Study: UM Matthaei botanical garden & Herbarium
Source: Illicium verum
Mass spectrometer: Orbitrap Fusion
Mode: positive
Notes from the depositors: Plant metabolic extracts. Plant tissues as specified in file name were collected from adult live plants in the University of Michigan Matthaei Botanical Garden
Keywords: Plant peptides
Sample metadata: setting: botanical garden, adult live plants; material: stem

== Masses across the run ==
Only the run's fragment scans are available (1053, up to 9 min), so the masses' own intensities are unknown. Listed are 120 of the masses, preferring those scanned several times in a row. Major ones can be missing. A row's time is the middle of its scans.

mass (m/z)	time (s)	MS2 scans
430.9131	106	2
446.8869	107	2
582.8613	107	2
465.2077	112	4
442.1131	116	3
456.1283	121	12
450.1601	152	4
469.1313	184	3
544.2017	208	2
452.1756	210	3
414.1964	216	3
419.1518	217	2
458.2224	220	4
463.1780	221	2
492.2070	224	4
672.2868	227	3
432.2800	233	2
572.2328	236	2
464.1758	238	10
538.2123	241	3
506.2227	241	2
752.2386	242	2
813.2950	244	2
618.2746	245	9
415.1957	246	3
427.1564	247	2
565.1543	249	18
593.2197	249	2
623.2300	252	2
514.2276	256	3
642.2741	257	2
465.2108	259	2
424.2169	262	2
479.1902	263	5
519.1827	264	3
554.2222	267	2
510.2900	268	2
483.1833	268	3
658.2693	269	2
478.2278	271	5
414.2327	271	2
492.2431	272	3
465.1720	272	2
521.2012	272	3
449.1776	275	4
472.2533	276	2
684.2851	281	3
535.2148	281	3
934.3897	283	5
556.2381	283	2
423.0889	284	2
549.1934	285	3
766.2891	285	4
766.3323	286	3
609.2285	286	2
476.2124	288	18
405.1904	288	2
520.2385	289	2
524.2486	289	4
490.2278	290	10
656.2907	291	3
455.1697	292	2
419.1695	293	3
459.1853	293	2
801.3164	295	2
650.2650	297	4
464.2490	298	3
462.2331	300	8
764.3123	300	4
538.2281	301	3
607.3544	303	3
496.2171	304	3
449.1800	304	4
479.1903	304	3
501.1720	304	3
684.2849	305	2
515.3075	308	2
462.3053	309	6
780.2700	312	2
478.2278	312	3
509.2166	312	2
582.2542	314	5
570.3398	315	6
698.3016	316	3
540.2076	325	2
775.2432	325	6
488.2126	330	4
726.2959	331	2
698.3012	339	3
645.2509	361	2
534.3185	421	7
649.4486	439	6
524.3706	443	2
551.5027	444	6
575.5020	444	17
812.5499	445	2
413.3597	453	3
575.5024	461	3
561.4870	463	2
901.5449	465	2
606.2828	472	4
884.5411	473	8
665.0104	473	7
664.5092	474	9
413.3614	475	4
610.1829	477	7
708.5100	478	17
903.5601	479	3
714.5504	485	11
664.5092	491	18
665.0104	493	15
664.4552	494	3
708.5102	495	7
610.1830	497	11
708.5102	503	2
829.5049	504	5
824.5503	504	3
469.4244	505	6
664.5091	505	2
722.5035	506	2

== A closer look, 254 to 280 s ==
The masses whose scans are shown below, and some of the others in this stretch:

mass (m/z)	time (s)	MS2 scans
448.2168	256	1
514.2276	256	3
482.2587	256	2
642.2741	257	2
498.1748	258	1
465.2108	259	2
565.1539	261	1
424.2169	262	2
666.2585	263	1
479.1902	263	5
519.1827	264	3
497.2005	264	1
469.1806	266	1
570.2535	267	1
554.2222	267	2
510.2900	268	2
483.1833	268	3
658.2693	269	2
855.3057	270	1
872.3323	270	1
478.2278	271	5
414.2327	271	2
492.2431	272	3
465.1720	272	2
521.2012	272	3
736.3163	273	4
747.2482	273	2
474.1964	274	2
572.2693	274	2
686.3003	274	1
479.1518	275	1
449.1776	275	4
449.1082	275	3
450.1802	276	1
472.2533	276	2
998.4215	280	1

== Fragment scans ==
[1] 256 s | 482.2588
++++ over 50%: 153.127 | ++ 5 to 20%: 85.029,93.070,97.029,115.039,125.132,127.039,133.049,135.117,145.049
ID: C21H40NO11+; most likely C21H36O11 as [M+NH4]+. No structure assigned.
Structure candidates for C21H36O11 [M+NH4]+, most likely first: C=CC1(C)CCC(C(C)(C)OC2OC(COC3OCC(O)(CO)C3O)C(O)C(O)C2O)O1: 13%; CC1(C)C2CCC(O)(COC3OC(COC4OCC(O)(CO)C4O)C(O)C(O)C3O)C1C2: 4%; CC1(C)OC2(C)CCC1CC2OC1OC(COC2OCC(O)(CO)C2O)C(O)C(O)C1O: 4%; Linalool oxide D 3-[apiosyl-(1->6)-glucoside], C=CC1(C)CCC(OC2OC(COC3OCC(O)(CO)C3O)C(O)C(O)C2O)C(C)(C)O1: 4%; none of these: 75%
Peaks: 153.127 C10H17O+; 145.049 C6H9O4+; 135.117 C10H15+; 133.049 C5H9O4+; 127.039 C6H7O3+; 125.132 C9H17+; 115.039 C5H7O3+; 97.029 C5H5O2+; 93.070 C7H9+; 85.029 C4H5O2+

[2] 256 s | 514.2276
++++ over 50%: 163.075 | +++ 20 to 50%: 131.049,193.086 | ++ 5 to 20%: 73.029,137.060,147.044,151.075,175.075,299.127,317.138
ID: C24H36NO11+; most likely C24H32O11 as [M+NH4]+. No structure assigned. Likely class: Lignan glycosides.
Peaks: 317.138 C18H21O5+; 193.086 C11H13O3+; 175.075 C11H11O2+; 163.075 C10H11O2+; 151.075 C9H11O2+; 147.044 C9H7O2+; 137.060 C8H9O2+; 131.049 C9H7O+; 73.029 C3H5O2+

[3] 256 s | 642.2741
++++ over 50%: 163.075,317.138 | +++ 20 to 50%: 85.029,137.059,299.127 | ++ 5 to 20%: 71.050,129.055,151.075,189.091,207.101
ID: C30H44NO14+; most likely C30H40O14 as [M+NH4]+. No structure assigned.
Peaks: 317.138 C18H21O5+; 299.127 C18H19O4+; 207.101 C12H15O3+; 189.091 C12H13O2+; 163.075 C10H11O2+; 151.075 C9H11O2+; 137.059 C8H9O2+; 129.055 C6H9O3+; 85.029 C4H5O2+; 71.050 C4H7O+

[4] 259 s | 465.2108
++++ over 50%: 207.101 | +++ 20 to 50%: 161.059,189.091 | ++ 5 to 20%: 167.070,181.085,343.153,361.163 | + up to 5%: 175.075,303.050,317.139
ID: Ion formula probably C24H33O9+.
Structure candidates for C24H32O9 [M+H]+, most likely first: COc1cc(C2Oc3c(OC)cc(CCCO)cc3C2CO)cc(OC)c1OC(CO)CO: 13%; none of these: 87%
Peaks: 361.163 C20H25O6+; 317.139 C18H21O5+; 207.101 C12H15O3+; 189.091 C12H13O2+; 181.085 C10H13O3+; 175.075 C11H11O2+; 167.070 C9H11O3+; 161.059 C10H9O2+

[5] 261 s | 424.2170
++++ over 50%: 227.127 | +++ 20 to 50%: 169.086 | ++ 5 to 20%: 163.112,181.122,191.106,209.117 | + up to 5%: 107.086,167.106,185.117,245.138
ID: Ion formula C18H34NO10+; adduct and structure open.
Peaks: 245.138 C12H21O5+; 227.127 C12H19O4+; 209.117 C12H17O3+; 191.106 C12H15O2+; 185.117 C10H17O3+; 181.122 C11H17O2+; 169.086 C9H13O3+; 163.112 C11H15O+

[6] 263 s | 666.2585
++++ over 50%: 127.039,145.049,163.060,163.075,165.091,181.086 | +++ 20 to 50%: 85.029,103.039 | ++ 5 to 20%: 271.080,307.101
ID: C28H44NO17+; most likely C28H40O17 as [M+NH4]+. No structure assigned. Likely class: Saccharolipids.
Peaks: 271.080 C12H15O7+; 181.086 C10H13O3+; 165.091 C10H13O2+; 163.075 C10H11O2+; 163.060 C6H11O5+; 145.049 C6H9O4+; 127.039 C6H7O3+; 103.039 C4H7O3+; 85.029 C4H5O2+

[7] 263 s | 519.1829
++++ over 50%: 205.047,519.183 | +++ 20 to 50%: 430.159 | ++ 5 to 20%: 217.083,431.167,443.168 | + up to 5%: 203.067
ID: C24H32NaO11+; most likely C24H32O11 as [M+Na]+. No structure assigned.
Peaks: 519.183 C24H32NaO11+ (precursor); 431.167 C21H28NaO8+ (C3H4O3 lost); 430.159 C21H27NaO8+•; 217.083 C11H14NaO3+; 205.047 C9H10NaO4+

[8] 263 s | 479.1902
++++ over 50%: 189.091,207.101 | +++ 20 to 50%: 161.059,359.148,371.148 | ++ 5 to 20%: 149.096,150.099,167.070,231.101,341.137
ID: C24H31O10+; most likely C24H30O10 as [M+H]+. No structure assigned.
Structure candidates for C24H30O10 [M+H]+, most likely first: COc1cc(C2Oc3c(OC)cc(CCCO)cc3C2CO)cc(OC)c1OC(CO)C(=O)O (in silico): 11%; none of these: 89%
Peaks: 371.148 C21H23O6+; 359.148 C20H23O6+; 341.137 C20H21O5+; 231.101 C14H15O3+; 207.101 C12H15O3+; 189.091 C12H13O2+; 167.070 C9H11O3+; 161.059 C10H9O2+; 149.096 C10H13O+

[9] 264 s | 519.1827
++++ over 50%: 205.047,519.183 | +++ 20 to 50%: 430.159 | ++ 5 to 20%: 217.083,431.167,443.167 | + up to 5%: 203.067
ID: C24H32NaO11+; most likely C24H32O11 as [M+Na]+. No structure assigned.
Peaks: 519.183 C24H32NaO11+ (precursor); 443.167 C22H28NaO8+ (C2H4O3 lost); 431.167 C21H28NaO8+ (C3H4O3 lost); 430.159 C21H27NaO8+•; 217.083 C11H14NaO3+; 205.047 C9H10NaO4+

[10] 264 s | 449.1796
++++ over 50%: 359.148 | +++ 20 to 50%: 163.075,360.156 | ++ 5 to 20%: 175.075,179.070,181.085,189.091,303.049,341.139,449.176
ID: C23H29O9+; most likely C23H28O9 as [M+H]+. No structure assigned.
Peaks: 449.176 C23H29O9+ (precursor); 360.156 C20H24O6+•; 359.148 C20H23O6+ (C3H6O3 lost); 341.139 C20H21O5+; 303.049 C15H11O7+; 189.091 C12H13O2+; 181.085 C10H13O3+; 179.070 C10H11O3+; 175.075 C11H11O2+; 163.075 C10H11O2+

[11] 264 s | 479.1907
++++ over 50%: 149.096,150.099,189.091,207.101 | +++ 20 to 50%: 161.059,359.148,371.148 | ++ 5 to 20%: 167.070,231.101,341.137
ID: C24H31O10+; most likely C24H30O10 as [M+H]+. No structure assigned.
Peaks: 371.148 C21H23O6+; 359.148 C20H23O6+; 341.137 C20H21O5+; 231.101 C14H15O3+; 207.101 C12H15O3+; 189.091 C12H13O2+; 167.070 C9H11O3+; 161.059 C10H9O2+; 149.096 C10H13O+

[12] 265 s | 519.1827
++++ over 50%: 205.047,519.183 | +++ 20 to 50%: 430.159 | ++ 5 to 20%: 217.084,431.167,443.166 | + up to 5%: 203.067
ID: C24H32NaO11+; most likely C24H32O11 as [M+Na]+. No structure assigned.
Peaks: 519.183 C24H32NaO11+ (precursor); 443.166 C22H28NaO8+ (C2H4O3 lost); 431.167 C21H28NaO8+ (C3H4O3 lost); 430.159 C21H27NaO8+•; 217.084 C11H14NaO3+; 205.047 C9H10NaO4+

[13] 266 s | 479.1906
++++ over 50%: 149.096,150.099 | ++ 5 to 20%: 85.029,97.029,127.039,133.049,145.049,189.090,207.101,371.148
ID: C24H31O10+; most likely C24H30O10 as [M+H]+. No structure assigned.
Peaks: 371.148 C21H23O6+; 207.101 C12H15O3+; 189.090 C12H13O2+; 149.096 C10H13O+; 145.049 C6H9O4+; 133.049 C5H9O4+; 127.039 C6H7O3+; 97.029 C5H5O2+; 85.029 C4H5O2+

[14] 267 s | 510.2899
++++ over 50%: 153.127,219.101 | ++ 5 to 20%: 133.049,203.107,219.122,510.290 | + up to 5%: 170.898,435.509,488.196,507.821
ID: Ion formula C23H44NO11+; adduct and structure open. Likely class: Fatty Acyls. A better scan would help confirm this.
Peaks: 510.290 C23H44NO11+ (precursor); 219.122 C10H19O5+; 219.101 C13H15O3+; 203.107 C13H15O2+; 153.127 C10H17O+; 133.049 C5H9O4+

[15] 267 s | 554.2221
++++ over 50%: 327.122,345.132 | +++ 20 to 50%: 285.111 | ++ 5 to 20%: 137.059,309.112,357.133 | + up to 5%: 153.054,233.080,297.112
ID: C26H36NO12+; most likely C26H32O12 as [M+NH4]+. No structure assigned. Likely class: 2-arylbenzofuran flavonoids.
Peaks: 357.133 C20H21O6+; 345.132 C19H21O6+; 327.122 C19H19O5+; 297.112 C18H17O4+; 285.111 C17H17O4+; 137.059 C8H9O2+

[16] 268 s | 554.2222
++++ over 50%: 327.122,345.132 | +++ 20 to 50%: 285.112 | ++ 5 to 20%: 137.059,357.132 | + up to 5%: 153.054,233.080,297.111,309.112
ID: C26H36NO12+; most likely C26H32O12 as [M+NH4]+. No structure assigned. Likely class: 2-arylbenzofuran flavonoids.
Peaks: 357.132 C20H21O6+; 345.132 C19H21O6+; 327.122 C19H19O5+; 285.112 C17H17O4+; 137.059 C8H9O2+

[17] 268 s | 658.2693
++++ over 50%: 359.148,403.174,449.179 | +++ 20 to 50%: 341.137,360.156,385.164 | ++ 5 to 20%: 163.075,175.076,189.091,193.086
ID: C30H44NO15+; most likely C30H40O15 as [M+NH4]+. No structure assigned. Likely class: 2-arylbenzofuran flavonoids.
Peaks: 449.179 C23H29O9+; 403.174 C22H27O7+; 385.164 C22H25O6+; 360.156 C20H24O6+•; 359.148 C20H23O6+; 193.086 C11H13O3+; 189.091 C12H13O2+; 175.076 C11H11O2+; 163.075 C10H11O2+

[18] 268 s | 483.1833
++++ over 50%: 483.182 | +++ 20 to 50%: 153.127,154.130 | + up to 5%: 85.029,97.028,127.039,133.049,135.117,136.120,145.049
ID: C21H32NaO11+; most likely C21H32O11 as [M+Na]+. No structure assigned.
Peaks: 483.182 C21H32NaO11+ (precursor); 153.127 C10H17O+; 145.049 C6H9O4+; 135.117 C10H15+; 133.049 C5H9O4+; 127.039 C6H7O3+; 97.028 C5H5O2+; 85.029 C4H5O2+

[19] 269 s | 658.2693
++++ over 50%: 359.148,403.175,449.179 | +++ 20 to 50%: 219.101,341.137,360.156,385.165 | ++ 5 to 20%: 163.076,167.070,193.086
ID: C30H44NO15+; most likely C30H40O15 as [M+NH4]+. No structure assigned.
Peaks: 449.179 C23H29O9+; 403.175 C22H27O7+; 385.165 C22H25O6+; 360.156 C20H24O6+•; 359.148 C20H23O6+; 341.137 C20H21O5+; 219.101 C13H15O3+; 193.086 C11H13O3+; 167.070 C9H11O3+; 163.076 C10H11O2+

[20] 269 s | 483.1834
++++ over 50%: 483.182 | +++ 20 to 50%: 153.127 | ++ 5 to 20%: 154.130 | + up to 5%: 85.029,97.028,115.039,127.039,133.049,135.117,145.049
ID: C21H32NaO11+; most likely C21H32O11 as [M+Na]+. No structure assigned.
Peaks: 483.182 C21H32NaO11+ (precursor); 153.127 C10H17O+; 145.049 C6H9O4+; 135.117 C10H15+; 133.049 C5H9O4+; 127.039 C6H7O3+; 115.039 C5H7O3+; 97.028 C5H5O2+; 85.029 C4H5O2+

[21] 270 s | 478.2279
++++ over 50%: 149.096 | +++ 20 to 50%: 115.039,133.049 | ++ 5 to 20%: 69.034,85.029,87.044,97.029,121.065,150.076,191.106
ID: Comes out with scan 18, and together they fit one molecule, C21H32O11, as [M+Na]+ there and [M+NH4]+ here. Tentatively CC(CCc1ccc(O)cc1)OC1OC(COC2OCC(O)(CO)C2O)C(O)C(O)C1O or a related isomer (C21H32O11, [M+NH4]+).
Peaks: 191.106 C12H15O2+; 150.076 C5H12NO4+; 149.096 C10H13O+; 133.049 C5H9O4+; 121.065 C8H9O+; 115.039 C5H7O3+; 97.029 C5H5O2+; 87.044 C4H7O2+; 85.029 C4H5O2+; 69.034 C4H5O+

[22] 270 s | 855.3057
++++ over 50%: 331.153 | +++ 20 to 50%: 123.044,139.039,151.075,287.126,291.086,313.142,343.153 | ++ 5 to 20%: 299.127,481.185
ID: Low-mass fragments fit 151.075 C9H11O2+, 139.039 C7H7O3+, 123.044 C7H7O2+.

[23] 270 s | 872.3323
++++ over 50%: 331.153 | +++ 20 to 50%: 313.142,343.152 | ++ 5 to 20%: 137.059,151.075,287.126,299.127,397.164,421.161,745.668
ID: No confident match or formula.

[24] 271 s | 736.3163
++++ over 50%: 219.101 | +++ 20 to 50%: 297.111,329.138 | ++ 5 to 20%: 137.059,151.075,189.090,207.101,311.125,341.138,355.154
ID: C36H50NO15+; most likely C36H46O15 as [M+NH4]+. No structure assigned.
Peaks: 355.154 C21H23O5+; 341.138 C20H21O5+; 329.138 C19H21O5+; 297.111 C18H17O4+; 219.101 C13H15O3+; 207.101 C12H15O3+; 189.090 C12H13O2+; 151.075 C9H11O2+; 137.059 C8H9O2+

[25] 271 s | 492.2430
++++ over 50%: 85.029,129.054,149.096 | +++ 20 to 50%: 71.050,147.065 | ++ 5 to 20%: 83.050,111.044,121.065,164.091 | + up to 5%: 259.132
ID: Level 3: related to the [M+NH4]+ ion of 2-Phenylethyl D-rutinoside, CC1OC(OCC2OC(OCCc3ccccc3)C(O)C(O)C2O)C(O)C(O)C1O, with +C2H4O (+44.0262 Da). Formula C22H34O11, [M+NH4]+. The scaffold is a hypothesis.
Peaks: 259.132 C16H19O3+; 164.091 C6H14NO4+; 149.096 C10H13O+; 147.065 C6H11O4+; 129.054 C6H9O3+; 111.044 C6H7O2+; 85.029 C4H5O2+; 83.050 C5H7O+; 71.050 C4H7O+

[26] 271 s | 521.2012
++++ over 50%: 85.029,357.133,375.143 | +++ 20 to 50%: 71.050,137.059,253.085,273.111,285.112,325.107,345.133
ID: Ion formula C26H33O11+; adduct and structure open.
Peaks: 375.143 C20H23O7+; 357.133 C20H21O6+; 345.133 C19H21O6+; 325.107 C19H17O5+; 285.112 C17H17O4+; 273.111 C16H17O4+; 253.085 C16H13O3+; 137.059 C8H9O2+; 85.029 C4H5O2+; 71.050 C4H7O+

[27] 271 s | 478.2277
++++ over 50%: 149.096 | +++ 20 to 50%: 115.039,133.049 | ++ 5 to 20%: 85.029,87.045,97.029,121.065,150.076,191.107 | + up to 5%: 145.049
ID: Elutes with scan 18, and the two masses fit one molecule, C21H32O11, as [M+Na]+ there and [M+NH4]+ here. [M+NH4]+ of C21H32O11; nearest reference CC(CCc1ccc(O)cc1)OC1OC(COC2OCC(O)(CO)C2O)C(O)C(O)C1O, or a close isomer.
Peaks: 191.107 C12H15O2+; 150.076 C5H12NO4+; 149.096 C10H13O+; 145.049 C6H9O4+; 133.049 C5H9O4+; 115.039 C5H7O3+; 97.029 C5H5O2+; 87.045 C4H7O2+; 85.029 C4H5O2+

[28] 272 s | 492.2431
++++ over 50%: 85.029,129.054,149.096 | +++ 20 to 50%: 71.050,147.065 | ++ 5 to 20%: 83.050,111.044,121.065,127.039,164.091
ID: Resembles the [M+NH4]+ spectrum of 2-Phenylethyl D-rutinoside (CC1OC(OCC2OC(OCCc3ccccc3)C(O)C(O)C2O)C(O)C(O)C1O, m/z 448.2177); the precursor differs by +C2H4O. Likely C22H34O11, observed as [M+NH4]+. The formula is firmer than the structure.
Peaks: 164.091 C6H14NO4+; 149.096 C10H13O+; 147.065 C6H11O4+; 129.054 C6H9O3+; 127.039 C6H7O3+; 111.044 C6H7O2+; 85.029 C4H5O2+; 83.050 C5H7O+; 71.050 C4H7O+

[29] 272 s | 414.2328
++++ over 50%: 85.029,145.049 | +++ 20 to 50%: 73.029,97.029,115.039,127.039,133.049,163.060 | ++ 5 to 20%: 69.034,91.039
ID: Tentatively hexyl 6-O-pentopyranosylhexopyranoside, CCCCCCOC1OC(COC2OCC(O)C(O)C2O)C(O)C(O)C1O or a related isomer (C17H32O10, [M+NH4]+). Likely class: Fatty Acyls.
Structure candidates for C17H32O10 [M+NH4]+, most likely first: hexyl 6-O-pentopyranosylhexopyranoside, CCCCCCOC1OC(COC2OCC(O)C(O)C2O)C(O)C(O)C1O: 42%; 1-Hexanol arabinosylglucoside, CCCCCCOC1OC(COC2OC(CO)C(O)C2O)C(O)C(O)C1O: 9%; none of these: 49%
Peaks: 163.060 C6H11O5+; 145.049 C6H9O4+; 133.049 C5H9O4+; 127.039 C6H7O3+; 115.039 C5H7O3+; 97.029 C5H5O2+; 91.039 C3H7O3+; 85.029 C4H5O2+; 73.029 C3H5O2+; 69.034 C4H5O+

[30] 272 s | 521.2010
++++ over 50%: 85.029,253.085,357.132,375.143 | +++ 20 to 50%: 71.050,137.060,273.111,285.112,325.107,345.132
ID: Ion formula C26H33O11+; adduct and structure open.
Peaks: 375.143 C20H23O7+; 357.132 C20H21O6+; 345.132 C19H21O6+; 325.107 C19H17O5+; 285.112 C17H17O4+; 273.111 C16H17O4+; 253.085 C16H13O3+; 137.060 C8H9O2+; 85.029 C4H5O2+; 71.050 C4H7O+

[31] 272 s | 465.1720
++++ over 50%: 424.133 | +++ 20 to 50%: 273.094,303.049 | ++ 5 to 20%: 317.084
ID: C21H30NaO10+; most likely C21H30O10 as [M+Na]+. No structure assigned.
Peaks: 424.133 C18H25NaO10+•; 317.084 C11H18NaO9+; 273.094 C10H18NaO7+

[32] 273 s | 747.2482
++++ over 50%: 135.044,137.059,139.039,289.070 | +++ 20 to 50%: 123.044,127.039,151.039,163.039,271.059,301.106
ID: C36H43O17+; most likely C36H42O17 as [M+H]+. No structure assigned.
Peaks: 301.106 C17H17O5+; 289.070 C15H13O6+; 271.059 C15H11O5+; 163.039 C9H7O3+; 151.039 C8H7O3+; 139.039 C7H7O3+; 137.059 C8H9O2+; 135.044 C8H7O2+; 127.039 C6H7O3+; 123.044 C7H7O2+

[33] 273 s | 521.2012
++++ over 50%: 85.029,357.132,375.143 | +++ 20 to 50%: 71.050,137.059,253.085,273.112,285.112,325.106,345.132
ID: Ion formula C26H33O11+; adduct and structure open.
Peaks: 375.143 C20H23O7+; 357.132 C20H21O6+; 345.132 C19H21O6+; 325.106 C19H17O5+; 285.112 C17H17O4+; 273.112 C16H17O4+; 253.085 C16H13O3+; 137.059 C8H9O2+; 85.029 C4H5O2+; 71.050 C4H7O+

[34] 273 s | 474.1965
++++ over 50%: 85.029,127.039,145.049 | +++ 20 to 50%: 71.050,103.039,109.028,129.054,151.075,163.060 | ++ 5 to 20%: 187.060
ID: C21H32NO11+; most likely C21H28O11 as [M+NH4]+. No structure assigned.
Peaks: 187.060 C8H11O5+; 163.060 C6H11O5+; 151.075 C9H11O2+; 145.049 C6H9O4+; 129.054 C6H9O3+; 127.039 C6H7O3+; 109.028 C6H5O2+; 103.039 C4H7O3+; 85.029 C4H5O2+; 71.050 C4H7O+

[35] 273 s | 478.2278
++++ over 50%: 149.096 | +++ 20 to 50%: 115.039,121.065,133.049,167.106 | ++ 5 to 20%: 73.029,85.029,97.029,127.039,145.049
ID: Appears at about the same time as scan 18, and the two masses fit one molecule, C21H32O11, as [M+Na]+ there and [M+NH4]+ here. Tentatively CC(CCc1ccc(O)cc1)OC1OC(COC2OCC(O)(CO)C2O)C(O)C(O)C1O or a related isomer (C21H32O11, [M+NH4]+).
Peaks: 167.106 C10H15O2+; 149.096 C10H13O+; 145.049 C6H9O4+; 133.049 C5H9O4+; 127.039 C6H7O3+; 121.065 C8H9O+; 115.039 C5H7O3+; 97.029 C5H5O2+; 85.029 C4H5O2+; 73.029 C3H5O2+

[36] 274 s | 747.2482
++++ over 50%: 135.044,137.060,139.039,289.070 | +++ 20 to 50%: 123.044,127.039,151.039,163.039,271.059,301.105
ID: C36H43O17+; most likely C36H42O17 as [M+H]+. No structure assigned.
Peaks: 289.070 C15H13O6+; 271.059 C15H11O5+; 163.039 C9H7O3+; 151.039 C8H7O3+; 139.039 C7H7O3+; 137.060 C8H9O2+; 135.044 C8H7O2+; 127.039 C6H7O3+; 123.044 C7H7O2+

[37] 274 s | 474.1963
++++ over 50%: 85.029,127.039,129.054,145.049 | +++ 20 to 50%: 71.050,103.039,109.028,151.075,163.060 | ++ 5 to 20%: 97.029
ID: C21H32NO11+; most likely C21H28O11 as [M+NH4]+. No structure assigned.
Peaks: 163.060 C6H11O5+; 151.075 C9H11O2+; 145.049 C6H9O4+; 129.054 C6H9O3+; 127.039 C6H7O3+; 109.028 C6H5O2+; 103.039 C4H7O3+; 97.029 C5H5O2+; 85.029 C4H5O2+; 71.050 C4H7O+

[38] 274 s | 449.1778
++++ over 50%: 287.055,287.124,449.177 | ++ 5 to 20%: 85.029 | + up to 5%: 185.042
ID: C21H30NaO9+; most likely C21H30O9 as [M+Na]+. No structure assigned.
Peaks: 449.177 C21H30NaO9+ (precursor); 287.124 C15H20NaO4+; 85.029 C4H5O2+

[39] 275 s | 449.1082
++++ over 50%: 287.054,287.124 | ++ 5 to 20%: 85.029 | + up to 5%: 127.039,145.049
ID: Ion formula C21H21O11+; adduct and structure open.
Peaks: 287.054 C15H11O6+; 85.029 C4H5O2+

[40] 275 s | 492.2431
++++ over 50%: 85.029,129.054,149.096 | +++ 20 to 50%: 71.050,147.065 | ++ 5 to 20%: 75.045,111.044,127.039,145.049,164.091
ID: C22H38NO11+; most likely C22H34O11 as [M+NH4]+. No structure assigned. Likely class: Organooxygen compounds.
Peaks: 164.091 C6H14NO4+; 149.096 C10H13O+; 147.065 C6H11O4+; 145.049 C6H9O4+; 129.054 C6H9O3+; 127.039 C6H7O3+; 111.044 C6H7O2+; 85.029 C4H5O2+; 75.045 C3H7O2+; 71.050 C4H7O+

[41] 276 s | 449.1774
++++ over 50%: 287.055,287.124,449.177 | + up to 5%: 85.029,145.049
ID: C21H30NaO9+; most likely C21H30O9 as [M+Na]+. No structure assigned.
Peaks: 449.177 C21H30NaO9+ (precursor); 287.124 C15H20NaO4+; 85.029 C4H5O2+

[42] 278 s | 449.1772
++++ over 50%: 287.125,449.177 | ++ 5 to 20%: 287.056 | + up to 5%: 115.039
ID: C21H30NaO9+; most likely C21H30O9 as [M+Na]+. No structure assigned.
Peaks: 449.177 C21H30NaO9+ (precursor); 287.125 C15H20NaO4+

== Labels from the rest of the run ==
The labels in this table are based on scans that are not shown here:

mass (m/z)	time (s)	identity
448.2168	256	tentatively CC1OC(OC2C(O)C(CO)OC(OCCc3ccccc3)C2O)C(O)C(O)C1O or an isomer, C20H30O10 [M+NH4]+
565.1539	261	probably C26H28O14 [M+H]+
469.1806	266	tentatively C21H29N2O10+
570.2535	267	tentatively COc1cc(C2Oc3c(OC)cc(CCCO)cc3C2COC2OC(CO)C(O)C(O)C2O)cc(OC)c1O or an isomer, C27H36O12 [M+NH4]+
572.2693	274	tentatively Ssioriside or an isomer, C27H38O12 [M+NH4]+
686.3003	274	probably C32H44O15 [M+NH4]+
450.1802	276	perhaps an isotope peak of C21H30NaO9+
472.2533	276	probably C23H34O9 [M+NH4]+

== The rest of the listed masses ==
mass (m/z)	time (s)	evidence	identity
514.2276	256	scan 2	probably C24H32O11 [M+NH4]+
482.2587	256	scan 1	probably C21H36O11 [M+NH4]+
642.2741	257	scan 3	probably C30H40O14 [M+NH4]+
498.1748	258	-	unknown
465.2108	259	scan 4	tentatively C24H33O9+
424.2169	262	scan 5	C18H34NO10+
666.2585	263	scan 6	probably C28H40O17 [M+NH4]+
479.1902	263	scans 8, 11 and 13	probably C24H30O10 [M+H]+
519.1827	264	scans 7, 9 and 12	probably C24H32O11 [M+Na]+
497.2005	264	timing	probably [M+H]+ of the molecule that gives 519.1827 (C24H32O11)
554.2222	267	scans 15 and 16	probably C26H32O12 [M+NH4]+
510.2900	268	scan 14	probably C23H44NO11+
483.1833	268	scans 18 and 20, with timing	probably [M+Na]+ of the molecule that gives 478.2278 (C21H32O11)
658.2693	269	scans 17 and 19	probably C30H40O15 [M+NH4]+
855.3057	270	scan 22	unknown
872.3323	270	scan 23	unknown
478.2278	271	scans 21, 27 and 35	tentatively CC(CCc1ccc(O)cc1)OC1OC(COC2OCC(O)(CO)C2O)C(O)C(O)C1O or an isomer, C21H32O11 [M+NH4]+
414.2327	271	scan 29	tentatively hexyl 6-O-pentopyranosylhexopyranoside or an isomer, C17H32O10 [M+NH4]+
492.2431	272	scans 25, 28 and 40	probably C22H34O11 [M+NH4]+
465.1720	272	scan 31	probably C21H30O10 [M+Na]+
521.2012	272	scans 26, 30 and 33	C26H33O11+
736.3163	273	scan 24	probably C36H46O15 [M+NH4]+
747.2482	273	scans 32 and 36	probably C36H42O17 [M+H]+
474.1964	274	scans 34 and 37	probably C21H28O11 [M+NH4]+
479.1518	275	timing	probably [M+Na]+ of the molecule that gives 474.1964 (C21H28O11)
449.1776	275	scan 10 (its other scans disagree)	probably C23H28O9 [M+H]+
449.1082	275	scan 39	C21H21O11+
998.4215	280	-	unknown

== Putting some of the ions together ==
- At 264 s, 2 masses probably come from one molecule, C24H32O11: 519.1827 [M+Na]+ and 497.2005 [M+H]+.
- At 271 s, 2 masses probably come from one molecule, tentatively CC(CCc1ccc(O)cc1)OC1OC(COC2OCC(O)(CO)C2O)C(O)C(O)C1O or an isomer (C21H32O11): 478.2278 [M+NH4]+ and 483.1833 [M+Na]+.
- At 274 s, 2 masses probably come from one molecule, C21H28O11: 474.1964 [M+NH4]+ and 479.1518 [M+Na]+.